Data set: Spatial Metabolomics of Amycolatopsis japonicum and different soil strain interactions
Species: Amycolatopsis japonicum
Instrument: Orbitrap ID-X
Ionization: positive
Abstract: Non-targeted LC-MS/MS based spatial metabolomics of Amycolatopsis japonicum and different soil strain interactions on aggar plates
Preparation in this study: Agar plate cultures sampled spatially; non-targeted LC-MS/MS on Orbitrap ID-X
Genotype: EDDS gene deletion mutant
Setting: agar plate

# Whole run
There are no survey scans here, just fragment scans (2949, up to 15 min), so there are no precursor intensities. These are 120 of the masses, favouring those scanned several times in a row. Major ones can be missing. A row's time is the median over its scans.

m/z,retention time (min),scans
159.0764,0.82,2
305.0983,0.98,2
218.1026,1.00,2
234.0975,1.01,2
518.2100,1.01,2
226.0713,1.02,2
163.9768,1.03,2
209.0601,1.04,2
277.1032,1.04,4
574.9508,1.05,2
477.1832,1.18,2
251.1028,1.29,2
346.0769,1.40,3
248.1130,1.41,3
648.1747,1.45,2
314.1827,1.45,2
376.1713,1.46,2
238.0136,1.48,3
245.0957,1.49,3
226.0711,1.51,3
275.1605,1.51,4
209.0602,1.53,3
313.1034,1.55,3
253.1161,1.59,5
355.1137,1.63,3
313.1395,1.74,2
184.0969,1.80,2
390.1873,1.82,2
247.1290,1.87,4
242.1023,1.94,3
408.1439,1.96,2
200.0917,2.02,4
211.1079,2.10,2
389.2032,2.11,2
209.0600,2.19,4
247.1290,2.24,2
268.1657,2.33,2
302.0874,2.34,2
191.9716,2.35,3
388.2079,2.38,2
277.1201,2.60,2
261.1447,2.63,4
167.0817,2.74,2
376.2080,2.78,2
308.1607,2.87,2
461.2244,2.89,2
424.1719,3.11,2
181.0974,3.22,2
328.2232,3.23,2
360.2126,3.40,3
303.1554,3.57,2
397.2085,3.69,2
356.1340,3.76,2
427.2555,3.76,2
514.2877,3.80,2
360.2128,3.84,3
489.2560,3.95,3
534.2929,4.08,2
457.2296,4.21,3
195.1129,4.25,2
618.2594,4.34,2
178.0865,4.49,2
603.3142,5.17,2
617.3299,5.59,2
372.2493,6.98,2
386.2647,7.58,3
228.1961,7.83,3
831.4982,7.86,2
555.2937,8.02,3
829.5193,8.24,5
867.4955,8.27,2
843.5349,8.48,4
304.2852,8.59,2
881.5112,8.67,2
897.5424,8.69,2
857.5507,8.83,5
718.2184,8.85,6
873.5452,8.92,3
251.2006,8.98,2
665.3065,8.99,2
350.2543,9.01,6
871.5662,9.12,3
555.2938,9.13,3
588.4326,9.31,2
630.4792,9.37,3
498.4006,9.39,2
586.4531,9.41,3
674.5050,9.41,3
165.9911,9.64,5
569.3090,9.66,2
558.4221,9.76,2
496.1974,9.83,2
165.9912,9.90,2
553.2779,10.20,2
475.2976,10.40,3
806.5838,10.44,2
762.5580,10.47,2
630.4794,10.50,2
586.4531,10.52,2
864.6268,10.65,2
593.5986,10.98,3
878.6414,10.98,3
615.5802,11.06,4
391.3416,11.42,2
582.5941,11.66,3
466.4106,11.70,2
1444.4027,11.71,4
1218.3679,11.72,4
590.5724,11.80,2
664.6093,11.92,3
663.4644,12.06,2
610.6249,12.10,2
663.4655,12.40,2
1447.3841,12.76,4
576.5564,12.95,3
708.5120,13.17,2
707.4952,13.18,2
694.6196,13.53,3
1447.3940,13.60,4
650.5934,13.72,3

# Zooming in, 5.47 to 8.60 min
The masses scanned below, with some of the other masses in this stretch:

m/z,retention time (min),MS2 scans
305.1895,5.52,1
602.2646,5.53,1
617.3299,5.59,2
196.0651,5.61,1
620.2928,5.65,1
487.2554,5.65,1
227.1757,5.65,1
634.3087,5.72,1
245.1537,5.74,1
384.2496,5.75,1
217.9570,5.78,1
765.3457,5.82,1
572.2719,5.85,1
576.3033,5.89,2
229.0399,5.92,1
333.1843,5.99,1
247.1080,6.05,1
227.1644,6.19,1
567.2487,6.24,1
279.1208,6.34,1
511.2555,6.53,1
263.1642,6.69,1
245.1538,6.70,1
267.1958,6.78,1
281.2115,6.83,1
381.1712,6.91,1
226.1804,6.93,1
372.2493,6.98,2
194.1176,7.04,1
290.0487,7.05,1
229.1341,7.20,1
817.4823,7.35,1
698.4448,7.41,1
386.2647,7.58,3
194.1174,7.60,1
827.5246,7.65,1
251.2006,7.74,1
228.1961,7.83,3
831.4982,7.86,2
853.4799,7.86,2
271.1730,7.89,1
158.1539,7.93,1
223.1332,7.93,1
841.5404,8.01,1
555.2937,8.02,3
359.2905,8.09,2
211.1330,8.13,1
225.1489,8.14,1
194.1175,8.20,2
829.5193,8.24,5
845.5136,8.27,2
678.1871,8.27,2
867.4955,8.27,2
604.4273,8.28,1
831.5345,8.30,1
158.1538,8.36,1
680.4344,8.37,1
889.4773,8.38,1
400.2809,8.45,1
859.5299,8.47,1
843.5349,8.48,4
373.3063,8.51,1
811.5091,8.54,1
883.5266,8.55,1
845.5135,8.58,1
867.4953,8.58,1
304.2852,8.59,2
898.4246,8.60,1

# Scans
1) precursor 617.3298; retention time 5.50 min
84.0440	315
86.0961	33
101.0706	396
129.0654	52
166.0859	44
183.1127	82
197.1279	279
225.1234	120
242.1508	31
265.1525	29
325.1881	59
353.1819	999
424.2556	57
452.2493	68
Ion C30H45N6O8+, likely [M+H]+ of C30H44N6O8; structure open.
Peaks:
  m/z 452.2493 C21H34N5O6+
  m/z 424.2556 C20H34N5O5+
  m/z 353.1819 C16H25N4O5+
  m/z 225.1234 C11H17N2O3+
  m/z 197.1279 C10H17N2O2+
  m/z 183.1127 C9H15N2O2+
  m/z 166.0859 C9H12NO2+
  m/z 129.0654 C5H9N2O2+
  m/z 101.0706 C4H9N2O+
  m/z 84.0440 C4H6NO+

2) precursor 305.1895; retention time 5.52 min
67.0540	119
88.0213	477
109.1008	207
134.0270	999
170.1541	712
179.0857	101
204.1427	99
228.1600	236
By mass alone: 170.1541 C10H20NO+, 109.1008 C8H13+, 67.0540 C5H7+. Formula candidates: C14H29N2O3S+, score 0.47.

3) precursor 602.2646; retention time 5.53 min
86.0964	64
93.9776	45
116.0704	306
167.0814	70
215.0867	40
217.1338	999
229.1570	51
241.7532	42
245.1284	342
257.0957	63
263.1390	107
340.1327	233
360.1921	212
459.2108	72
Ion C29H40N5O7S+, likely [M+H]+ of C29H39N5O7S; structure open.
Possible structures for C29H39N5O7S [M+H]+ (probability):
  CSCCC(NC(=O)C1CCC(=O)N1)C(=O)N1CCCC1C(=O)NC(Cc1ccccc1)C(=O)N1CCCC1C(=O)O (in silico) (0.22)
  something else (0.78)
Peaks:
  m/z 360.1921 C19H26N3O4+
  m/z 340.1327 C15H22N3O4S+
  m/z 263.1390 C14H19N2O3+
  m/z 245.1284 C14H17N2O2+
  m/z 217.1338 C13H17N2O+
  m/z 215.0867 C5H15N2O7+
  m/z 167.0814 C8H11N2O2+
  m/z 116.0704 C5H10NO2+
  m/z 86.0964 C5H12N+

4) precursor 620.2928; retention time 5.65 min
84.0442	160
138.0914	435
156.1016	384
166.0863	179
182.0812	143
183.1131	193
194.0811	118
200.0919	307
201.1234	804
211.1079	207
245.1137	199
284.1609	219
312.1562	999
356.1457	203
Ion formula probably C29H42N5O10+.
Peaks:
  m/z 356.1457 C15H22N3O7+
  m/z 312.1562 C16H24O6+•
  m/z 284.1609 C13H22N3O4+
  m/z 245.1137 C10H17N2O5+
  m/z 211.1079 C10H15N2O3+
  m/z 201.1234 C9H17N2O3+
  m/z 194.0811 C10H12NO3+
  m/z 183.1131 C9H15N2O2+
  m/z 182.0812 C9H12NO3+
  m/z 166.0863 C9H12NO2+
  m/z 156.1016 C8H14NO2+
  m/z 138.0914 C8H12NO+
  m/z 84.0442 C4H6NO+

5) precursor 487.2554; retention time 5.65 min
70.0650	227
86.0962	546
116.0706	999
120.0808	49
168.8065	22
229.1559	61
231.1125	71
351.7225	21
Ion formula probably C25H35N4O6+.
Possible structures for C25H34N4O6 [M+H]+ (probability):
  CC(C)CC(NC(=O)C(Cc1ccccc1)NC(=O)C1CCC(=O)N1)C(=O)N1CCCC1C(=O)O (in silico) (0.14)
  something else (0.86)
Peaks:
  m/z 231.1125 C13H15N2O2+
  m/z 120.0808 C8H10N+
  m/z 116.0706 C5H10NO2+
  m/z 86.0962 C5H12N+
  m/z 70.0650 C4H8N+

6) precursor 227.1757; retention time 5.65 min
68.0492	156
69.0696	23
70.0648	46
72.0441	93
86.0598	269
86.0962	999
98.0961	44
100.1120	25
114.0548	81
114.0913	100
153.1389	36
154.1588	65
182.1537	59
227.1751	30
Ion formula C12H23N2O2+; adduct and structure open.
Peaks:
  m/z 227.1751 precursor
  m/z 182.1537 C11H20NO+
  m/z 154.1588 C10H20N+
  m/z 114.0913 C6H12NO+
  m/z 114.0548 C5H8NO2+
  m/z 98.0961 C6H12N+
  m/z 86.0962 C5H12N+
  m/z 86.0598 C4H8NO+
  m/z 72.0441 C3H6NO+
  m/z 70.0648 C4H8N+
  m/z 68.0492 C4H6N+

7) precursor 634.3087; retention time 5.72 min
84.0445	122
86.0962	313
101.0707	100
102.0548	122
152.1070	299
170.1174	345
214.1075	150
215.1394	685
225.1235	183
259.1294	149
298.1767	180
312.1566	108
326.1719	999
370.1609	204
By mass alone: 170.1174 C9H16NO2+, 152.1070 C9H14NO+, 102.0548 C4H8NO2+, 101.0707 C4H9N2O+, 86.0962 C5H12N+, 84.0445 C4H6NO+.

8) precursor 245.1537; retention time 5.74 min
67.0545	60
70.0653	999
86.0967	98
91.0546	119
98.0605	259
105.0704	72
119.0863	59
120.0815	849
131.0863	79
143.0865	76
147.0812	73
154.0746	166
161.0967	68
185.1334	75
By mass alone: 91.0546 C7H7+, 86.0967 C5H12N+, 70.0653 C4H8N+, 67.0545 C5H7+.

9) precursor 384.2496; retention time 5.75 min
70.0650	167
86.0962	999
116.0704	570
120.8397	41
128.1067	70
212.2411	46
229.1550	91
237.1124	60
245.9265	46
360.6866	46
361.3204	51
Ion C19H34N3O5+, likely [M+H]+ of C19H33N3O5; structure open.
Possible structures for C19H33N3O5 [M+H]+ (probability):
  CCC(C)C(NC(C)=O)C(=O)NC(C(=O)N1CCCC1C(=O)O)C(C)CC (in silico) (0.06)
  CCC(C)C(NC(C)=O)C(=O)NC(CC(C)C)C(=O)N1CCCC1C(=O)O (in silico) (0.05)
  something else (0.89)
Peaks:
  m/z 237.1124 C13H17O4+
  m/z 229.1550 C11H21N2O3+
  m/z 128.1067 C7H14NO+
  m/z 116.0704 C5H10NO2+
  m/z 86.0962 C5H12N+
  m/z 70.0650 C4H8N+

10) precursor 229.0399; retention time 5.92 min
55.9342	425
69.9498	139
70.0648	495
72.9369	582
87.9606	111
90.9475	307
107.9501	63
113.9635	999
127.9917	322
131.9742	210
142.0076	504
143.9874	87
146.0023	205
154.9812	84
Reads as inorganic or metal-containing ion.

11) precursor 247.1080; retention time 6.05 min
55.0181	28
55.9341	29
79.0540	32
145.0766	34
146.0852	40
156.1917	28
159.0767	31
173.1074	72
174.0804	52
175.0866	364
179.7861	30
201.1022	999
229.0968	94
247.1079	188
Ion C13H15N2O3+, likely [M+H]+ of C13H14N2O3; structure open.
Possible structures for C13H14N2O3 [M+H]+ (probability):
  Cc1nc2cccc(OC(C)C(=O)O)c2nc1C (in silico) (0.06)
  2-[(6-methoxyquinolin-8-yl)amino]propanoic acid, COc1cc(NC(C)C(=O)O)c2ncccc2c1 (0.04)
  something else (0.90)
Peaks:
  m/z 247.1079 precursor
  m/z 229.0968 C13H13N2O2+
  m/z 201.1022 C12H13N2O+
  m/z 175.0866 C10H11N2O+
  m/z 173.1074 C11H13N2+

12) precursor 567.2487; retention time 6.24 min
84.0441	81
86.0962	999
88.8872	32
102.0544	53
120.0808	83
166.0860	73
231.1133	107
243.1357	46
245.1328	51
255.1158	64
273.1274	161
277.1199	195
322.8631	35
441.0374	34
Ion C26H39N4O8S+, likely [M+H]+ of C26H38N4O8S; structure open. Likely class: Polypeptides.
Possible structures for C26H38N4O8S [M+H]+ (probability):
  CSCCC(NC=O)C(=O)NC(CC(C)C)C(=O)NC(CCC(=O)O)C(=O)NC(Cc1ccccc1)C(=O)O (in silico) (0.12)
  something else (0.88)
Peaks:
  m/z 277.1199 C17H15N3O+•
  m/z 245.1328 C19H17+
  m/z 231.1133 C13H15N2O2+
  m/z 166.0860 C9H12NO2+
  m/z 120.0808 C8H10N+
  m/z 102.0544 C4H8NO2+
  m/z 86.0962 C5H12N+
  m/z 84.0441 C4H6NO+

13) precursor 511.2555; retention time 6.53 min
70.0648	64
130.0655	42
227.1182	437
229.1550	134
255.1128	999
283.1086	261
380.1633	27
Ion C27H35N4O6+, likely [M+H]+ of C27H34N4O6; structure open.
Peaks:
  m/z 255.1128 C15H15N2O2+
  m/z 229.1550 C11H21N2O3+
  m/z 227.1182 C14H15N2O+
  m/z 130.0655 C9H8N+
  m/z 70.0648 C4H8N+

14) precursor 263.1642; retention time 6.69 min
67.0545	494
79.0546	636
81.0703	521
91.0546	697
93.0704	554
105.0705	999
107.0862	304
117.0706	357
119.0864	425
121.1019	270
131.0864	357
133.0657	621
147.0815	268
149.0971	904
By mass alone: 91.0546 C7H7+, 81.0703 C6H9+, 79.0546 C6H7+, 67.0545 C5H7+.

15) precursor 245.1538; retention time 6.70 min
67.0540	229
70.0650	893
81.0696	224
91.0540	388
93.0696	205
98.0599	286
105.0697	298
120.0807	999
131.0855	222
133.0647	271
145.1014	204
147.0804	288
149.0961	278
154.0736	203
By mass alone: 149.0961 C10H13O+, 145.1014 C11H13+, 131.0855 C10H11+, 105.0697 C8H9+, 93.0696 C7H9+, 91.0540 C7H7+, 81.0696 C6H9+, 70.0650 C4H8N+, 67.0540 C5H7+.

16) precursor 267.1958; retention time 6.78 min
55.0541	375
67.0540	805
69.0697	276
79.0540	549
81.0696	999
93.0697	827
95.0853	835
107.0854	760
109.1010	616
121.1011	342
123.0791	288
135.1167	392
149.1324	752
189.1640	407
Ion formula C16H27O3+; adduct and structure open.
Peaks:
  m/z 189.1640 C14H21+
  m/z 149.1324 C11H17+
  m/z 135.1167 C10H15+
  m/z 121.1011 C9H13+
  m/z 109.1010 C8H13+
  m/z 107.0854 C8H11+
  m/z 95.0853 C7H11+
  m/z 93.0697 C7H9+
  m/z 81.0696 C6H9+
  m/z 79.0540 C6H7+
  m/z 69.0697 C5H9+
  m/z 67.0540 C5H7+
  m/z 55.0541 C4H7+

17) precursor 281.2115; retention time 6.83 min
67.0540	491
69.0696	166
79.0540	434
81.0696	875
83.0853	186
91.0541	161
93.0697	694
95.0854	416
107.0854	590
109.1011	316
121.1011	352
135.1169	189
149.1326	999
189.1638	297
Ion formula C17H29O3+; adduct and structure open.
Peaks:
  m/z 189.1638 C14H21+
  m/z 149.1326 C11H17+
  m/z 135.1169 C10H15+
  m/z 121.1011 C9H13+
  m/z 109.1011 C8H13+
  m/z 107.0854 C8H11+
  m/z 95.0854 C7H11+
  m/z 93.0697 C7H9+
  m/z 91.0541 C7H7+
  m/z 83.0853 C6H11+
  m/z 81.0696 C6H9+
  m/z 79.0540 C6H7+
  m/z 69.0696 C5H9+
  m/z 67.0540 C5H7+

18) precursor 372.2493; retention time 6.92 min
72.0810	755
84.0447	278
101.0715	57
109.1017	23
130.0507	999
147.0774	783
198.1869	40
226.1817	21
By mass alone: 84.0447 C4H6NO+, 72.0810 C4H10N+.

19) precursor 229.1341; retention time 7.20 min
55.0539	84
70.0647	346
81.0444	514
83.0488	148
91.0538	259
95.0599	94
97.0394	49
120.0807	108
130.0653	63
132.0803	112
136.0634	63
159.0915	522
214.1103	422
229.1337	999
Ion C14H17N2O+, likely [M+H]+ of C14H16N2O; structure open.
Possible structures for C14H16N2O [M+H]+ (probability):
  Aureusimine B, CC(C)c1ncc(Cc2ccccc2)[nH]c1=O (0.18)
  something else (0.82)
Peaks:
  m/z 229.1337 precursor
  m/z 214.1103 C13H14N2O+•
  m/z 159.0915 C10H11N2+
  m/z 136.0634 C7H8N2O+•
  m/z 132.0803 C9H10N+
  m/z 130.0653 C9H8N+
  m/z 120.0807 C8H10N+
  m/z 97.0394 C4H5N2O+
  m/z 95.0599 C5H7N2+
  m/z 91.0538 C7H7+
  m/z 81.0444 C4H5N2+
  m/z 70.0647 C4H8N+
  m/z 55.0539 C4H7+

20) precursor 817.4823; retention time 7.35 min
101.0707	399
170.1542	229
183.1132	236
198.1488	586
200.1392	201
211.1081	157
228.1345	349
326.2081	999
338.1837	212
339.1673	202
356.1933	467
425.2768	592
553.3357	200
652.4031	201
Ion formula probably C40H65N8O10+.
Peaks:
  m/z 553.3357 C30H49O9+
  m/z 425.2768 C22H33N8O+
  m/z 356.1933 C15H26N5O5+
  m/z 339.1673 C16H19N8O+
  m/z 326.2081 C17H24N7+
  m/z 228.1345 C10H18N3O3+
  m/z 211.1081 C10H15N2O3+
  m/z 200.1392 C9H18N3O2+
  m/z 198.1488 C11H20NO2+
  m/z 183.1132 C9H15N2O2+
  m/z 170.1542 C10H20NO+
  m/z 101.0707 C4H9N2O+

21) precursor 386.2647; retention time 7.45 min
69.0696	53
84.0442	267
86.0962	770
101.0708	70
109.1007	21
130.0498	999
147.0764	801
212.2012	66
Ion C19H36N3O5+, likely [M+H]+ of C19H35N3O5; structure open. Likely class: Carboxylic acids and derivatives.
Possible structures for C19H35N3O5 [M+H]+ (probability):
  CCCCCCCCCCCC(=O)NCC(=O)NC(CCC(N)=O)C(=O)O (0.06)
  CCCCCCCC(=O)NC(CC(C)C)C(=O)NC(CCC(N)=O)C(=O)O (in silico) (0.03)
  CCCCCCCC(=O)NC(C(=O)NC(CCC(N)=O)C(=O)O)C(C)CC (in silico) (0.03)
  something else (0.88)
Peaks:
  m/z 212.2012 C13H26NO+
  m/z 147.0764 C5H11N2O3+
  m/z 130.0498 C5H8NO3+
  m/z 101.0708 C4H9N2O+
  m/z 86.0962 C5H12N+
  m/z 84.0442 C4H6NO+
  m/z 69.0696 C5H9+

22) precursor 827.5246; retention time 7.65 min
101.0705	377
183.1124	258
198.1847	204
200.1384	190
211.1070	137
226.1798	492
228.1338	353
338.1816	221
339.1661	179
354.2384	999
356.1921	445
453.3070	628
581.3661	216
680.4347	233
By mass alone: 101.0705 C4H9N2O+.

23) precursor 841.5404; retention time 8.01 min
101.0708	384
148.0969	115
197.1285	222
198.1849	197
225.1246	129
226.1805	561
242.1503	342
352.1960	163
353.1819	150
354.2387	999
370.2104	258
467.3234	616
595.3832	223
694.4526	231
By mass alone: 148.0969 C6H14NO3+, 101.0708 C4H9N2O+.

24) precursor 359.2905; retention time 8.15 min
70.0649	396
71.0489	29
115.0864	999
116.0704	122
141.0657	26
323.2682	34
[M+H]+ of C19H38N2O4; a weak lead is 3-hydroxytetradecanoyl ornithine, CCCCCCCCCCCC(O)CC(=O)NC(CCCN)C(=O)O or something close to it. Likely class: Carboxylic acids and derivatives.
Peaks:
  m/z 116.0704 C5H10NO2+
  m/z 115.0864 C5H11N2O+
  m/z 70.0649 C4H8N+

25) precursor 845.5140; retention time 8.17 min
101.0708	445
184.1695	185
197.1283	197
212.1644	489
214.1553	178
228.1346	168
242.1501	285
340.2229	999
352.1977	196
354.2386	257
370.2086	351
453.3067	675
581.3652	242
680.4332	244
Ion formula probably C42H69N8O10+.
Peaks:
  m/z 680.4332 C33H58N7O8+
  m/z 581.3652 C28H49N6O7+
  m/z 370.2086 C16H28N5O5+
  m/z 352.1977 C16H26N5O4+
  m/z 242.1501 C11H20N3O3+
  m/z 228.1346 C10H18N3O3+
  m/z 214.1553 C10H20N3O2+
  m/z 212.1644 C12H22NO2+
  m/z 197.1283 C10H17N2O2+
  m/z 184.1695 C11H22NO+
  m/z 101.0708 C4H9N2O+

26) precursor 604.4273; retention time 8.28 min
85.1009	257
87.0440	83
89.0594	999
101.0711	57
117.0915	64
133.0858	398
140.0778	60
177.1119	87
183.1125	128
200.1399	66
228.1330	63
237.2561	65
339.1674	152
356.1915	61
Ion C28H62NO12+, likely [M+NH4]+ of C28H58O12; structure open. Likely class: Organooxygen compounds.
Possible structures for C28H58O12 [M+NH4]+ (probability):
  CCCCCCOCCOCCOCCOCCOCCOCCOCCOCCOCCOCCOCCO (0.48)
  CCC(C)CCOCCOCCOCCOCCOCCOCCOCCOCCOCCOCCOCCO (in silico) (0.03)
  something else (0.49)
Peaks:
  m/z 177.1119 C8H17O4+
  m/z 133.0858 C6H13O3+
  m/z 117.0915 C6H13O2+
  m/z 89.0594 C4H9O2+
  m/z 87.0440 C4H7O2+
  m/z 85.1009 C6H13+

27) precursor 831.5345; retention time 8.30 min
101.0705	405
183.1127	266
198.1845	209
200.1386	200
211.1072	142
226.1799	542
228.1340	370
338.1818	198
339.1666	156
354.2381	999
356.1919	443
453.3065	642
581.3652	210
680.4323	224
By mass alone: 101.0705 C4H9N2O+.

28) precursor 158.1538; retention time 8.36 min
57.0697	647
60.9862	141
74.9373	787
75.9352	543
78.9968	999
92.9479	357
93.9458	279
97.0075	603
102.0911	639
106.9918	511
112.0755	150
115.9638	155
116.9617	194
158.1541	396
Ion formula probably C9H20NO+. Much of the strong signal is not assigned to this ion.

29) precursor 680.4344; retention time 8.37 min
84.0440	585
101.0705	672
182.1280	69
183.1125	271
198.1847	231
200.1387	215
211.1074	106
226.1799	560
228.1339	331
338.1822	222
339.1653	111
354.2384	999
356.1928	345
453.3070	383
By mass alone: 101.0705 C4H9N2O+, 84.0440 C4H6NO+.

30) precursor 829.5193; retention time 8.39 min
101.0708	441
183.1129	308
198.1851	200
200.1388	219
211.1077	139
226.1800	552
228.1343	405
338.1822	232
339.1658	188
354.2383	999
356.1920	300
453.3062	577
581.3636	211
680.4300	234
Ion C42H69N8O9+, likely [M+H]+ of C42H68N8O9; structure open.
Peaks:
  m/z 354.2383 C18H32N3O4+
  m/z 339.1658 C15H23N4O5+
  m/z 338.1822 C15H24N5O4+
  m/z 228.1343 C10H18N3O3+
  m/z 226.1800 C13H24NO2+
  m/z 211.1077 C10H15N2O3+
  m/z 200.1388 C9H18N3O2+
  m/z 198.1851 C12H24NO+
  m/z 183.1129 C9H15N2O2+
  m/z 101.0708 C4H9N2O+

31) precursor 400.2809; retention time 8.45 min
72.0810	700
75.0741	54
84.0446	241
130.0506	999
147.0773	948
Ion formula probably C20H38N3O5+.
Possible structures for C20H37N3O5 [M+H]+ (probability):
  CCCCCCCCCCCC(=O)NC(C)C(=O)NC(CCC(N)=O)C(=O)O (0.28)
  something else (0.72)
Peaks:
  m/z 130.0506 C5H8NO3+
  m/z 84.0446 C4H6NO+
  m/z 72.0810 C4H10N+

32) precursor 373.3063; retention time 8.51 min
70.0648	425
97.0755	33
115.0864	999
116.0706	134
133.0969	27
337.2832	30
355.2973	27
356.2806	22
Ion C20H41N2O4+, likely [M+H]+ of C20H40N2O4; structure open.
Peaks:
  m/z 116.0706 C5H10NO2+
  m/z 115.0864 C5H11N2O+
  m/z 70.0648 C4H8N+

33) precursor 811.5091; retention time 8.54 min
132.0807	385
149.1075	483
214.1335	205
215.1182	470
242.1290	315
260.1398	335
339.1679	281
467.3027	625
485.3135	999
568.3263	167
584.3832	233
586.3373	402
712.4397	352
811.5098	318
By mass alone: 149.1075 C9H13N2+, 132.0807 C9H10N+.

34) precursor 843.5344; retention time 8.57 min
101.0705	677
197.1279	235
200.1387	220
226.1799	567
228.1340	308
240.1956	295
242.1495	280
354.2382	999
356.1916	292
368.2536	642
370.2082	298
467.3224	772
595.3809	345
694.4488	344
By mass alone: 101.0705 C4H9N2O+.

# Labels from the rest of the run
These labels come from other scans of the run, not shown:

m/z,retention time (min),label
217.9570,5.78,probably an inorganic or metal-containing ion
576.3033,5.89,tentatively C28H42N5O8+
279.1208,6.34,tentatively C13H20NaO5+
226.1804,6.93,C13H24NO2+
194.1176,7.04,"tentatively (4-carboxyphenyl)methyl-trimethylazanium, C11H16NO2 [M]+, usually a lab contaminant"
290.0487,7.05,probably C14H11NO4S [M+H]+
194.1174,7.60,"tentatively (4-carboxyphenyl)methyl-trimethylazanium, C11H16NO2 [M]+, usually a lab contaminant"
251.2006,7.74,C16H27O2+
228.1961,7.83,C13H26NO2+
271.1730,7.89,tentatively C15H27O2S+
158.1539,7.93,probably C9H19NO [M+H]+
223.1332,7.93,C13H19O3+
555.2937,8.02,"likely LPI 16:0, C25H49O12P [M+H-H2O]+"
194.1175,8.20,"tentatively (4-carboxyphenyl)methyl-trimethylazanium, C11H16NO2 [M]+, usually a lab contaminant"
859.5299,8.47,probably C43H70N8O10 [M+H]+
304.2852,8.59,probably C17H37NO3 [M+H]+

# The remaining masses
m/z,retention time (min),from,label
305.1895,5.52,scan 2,unassigned
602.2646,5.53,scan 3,probably C29H39N5O7S [M+H]+
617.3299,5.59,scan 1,probably C30H44N6O8 [M+H]+
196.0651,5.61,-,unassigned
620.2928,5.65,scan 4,tentatively C29H42N5O10+
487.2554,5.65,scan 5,tentatively C25H35N4O6+
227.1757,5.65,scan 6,C12H23N2O2+
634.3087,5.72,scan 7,unassigned
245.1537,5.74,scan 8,unassigned
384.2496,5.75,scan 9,probably C19H33N3O5 [M+H]+
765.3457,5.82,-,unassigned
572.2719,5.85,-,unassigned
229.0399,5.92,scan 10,probably an inorganic or metal-containing ion
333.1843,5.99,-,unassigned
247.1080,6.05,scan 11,probably C13H14N2O3 [M+H]+
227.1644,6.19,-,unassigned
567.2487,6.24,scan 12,probably C26H38N4O8S [M+H]+
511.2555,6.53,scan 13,probably C27H34N4O6 [M+H]+
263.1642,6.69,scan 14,unassigned
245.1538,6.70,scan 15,unassigned
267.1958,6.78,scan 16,C16H27O3+
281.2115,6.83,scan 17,C17H29O3+
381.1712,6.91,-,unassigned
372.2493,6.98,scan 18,unassigned
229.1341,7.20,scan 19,probably C14H16N2O [M+H]+
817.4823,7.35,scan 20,tentatively C40H65N8O10+
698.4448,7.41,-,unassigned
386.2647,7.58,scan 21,probably C19H35N3O5 [M+H]+
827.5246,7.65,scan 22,unassigned
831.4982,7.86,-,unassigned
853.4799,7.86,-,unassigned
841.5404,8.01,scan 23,unassigned
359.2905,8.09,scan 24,"tentatively 3-hydroxytetradecanoyl ornithine or an isomer, C19H38N2O4 [M+H]+"
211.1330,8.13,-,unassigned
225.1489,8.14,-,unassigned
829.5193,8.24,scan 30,probably C42H68N8O9 [M+H]+
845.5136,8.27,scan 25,tentatively C42H69N8O10+
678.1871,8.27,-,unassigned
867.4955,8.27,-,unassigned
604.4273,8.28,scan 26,probably C28H58O12 [M+NH4]+
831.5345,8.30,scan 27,unassigned
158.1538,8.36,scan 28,tentatively C9H20NO+ (the spectrum may be mixed)
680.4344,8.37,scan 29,unassigned
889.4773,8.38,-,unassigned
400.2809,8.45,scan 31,tentatively C20H38N3O5+
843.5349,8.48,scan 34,unassigned
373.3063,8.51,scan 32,probably C20H40N2O4 [M+H]+
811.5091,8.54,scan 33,unassigned
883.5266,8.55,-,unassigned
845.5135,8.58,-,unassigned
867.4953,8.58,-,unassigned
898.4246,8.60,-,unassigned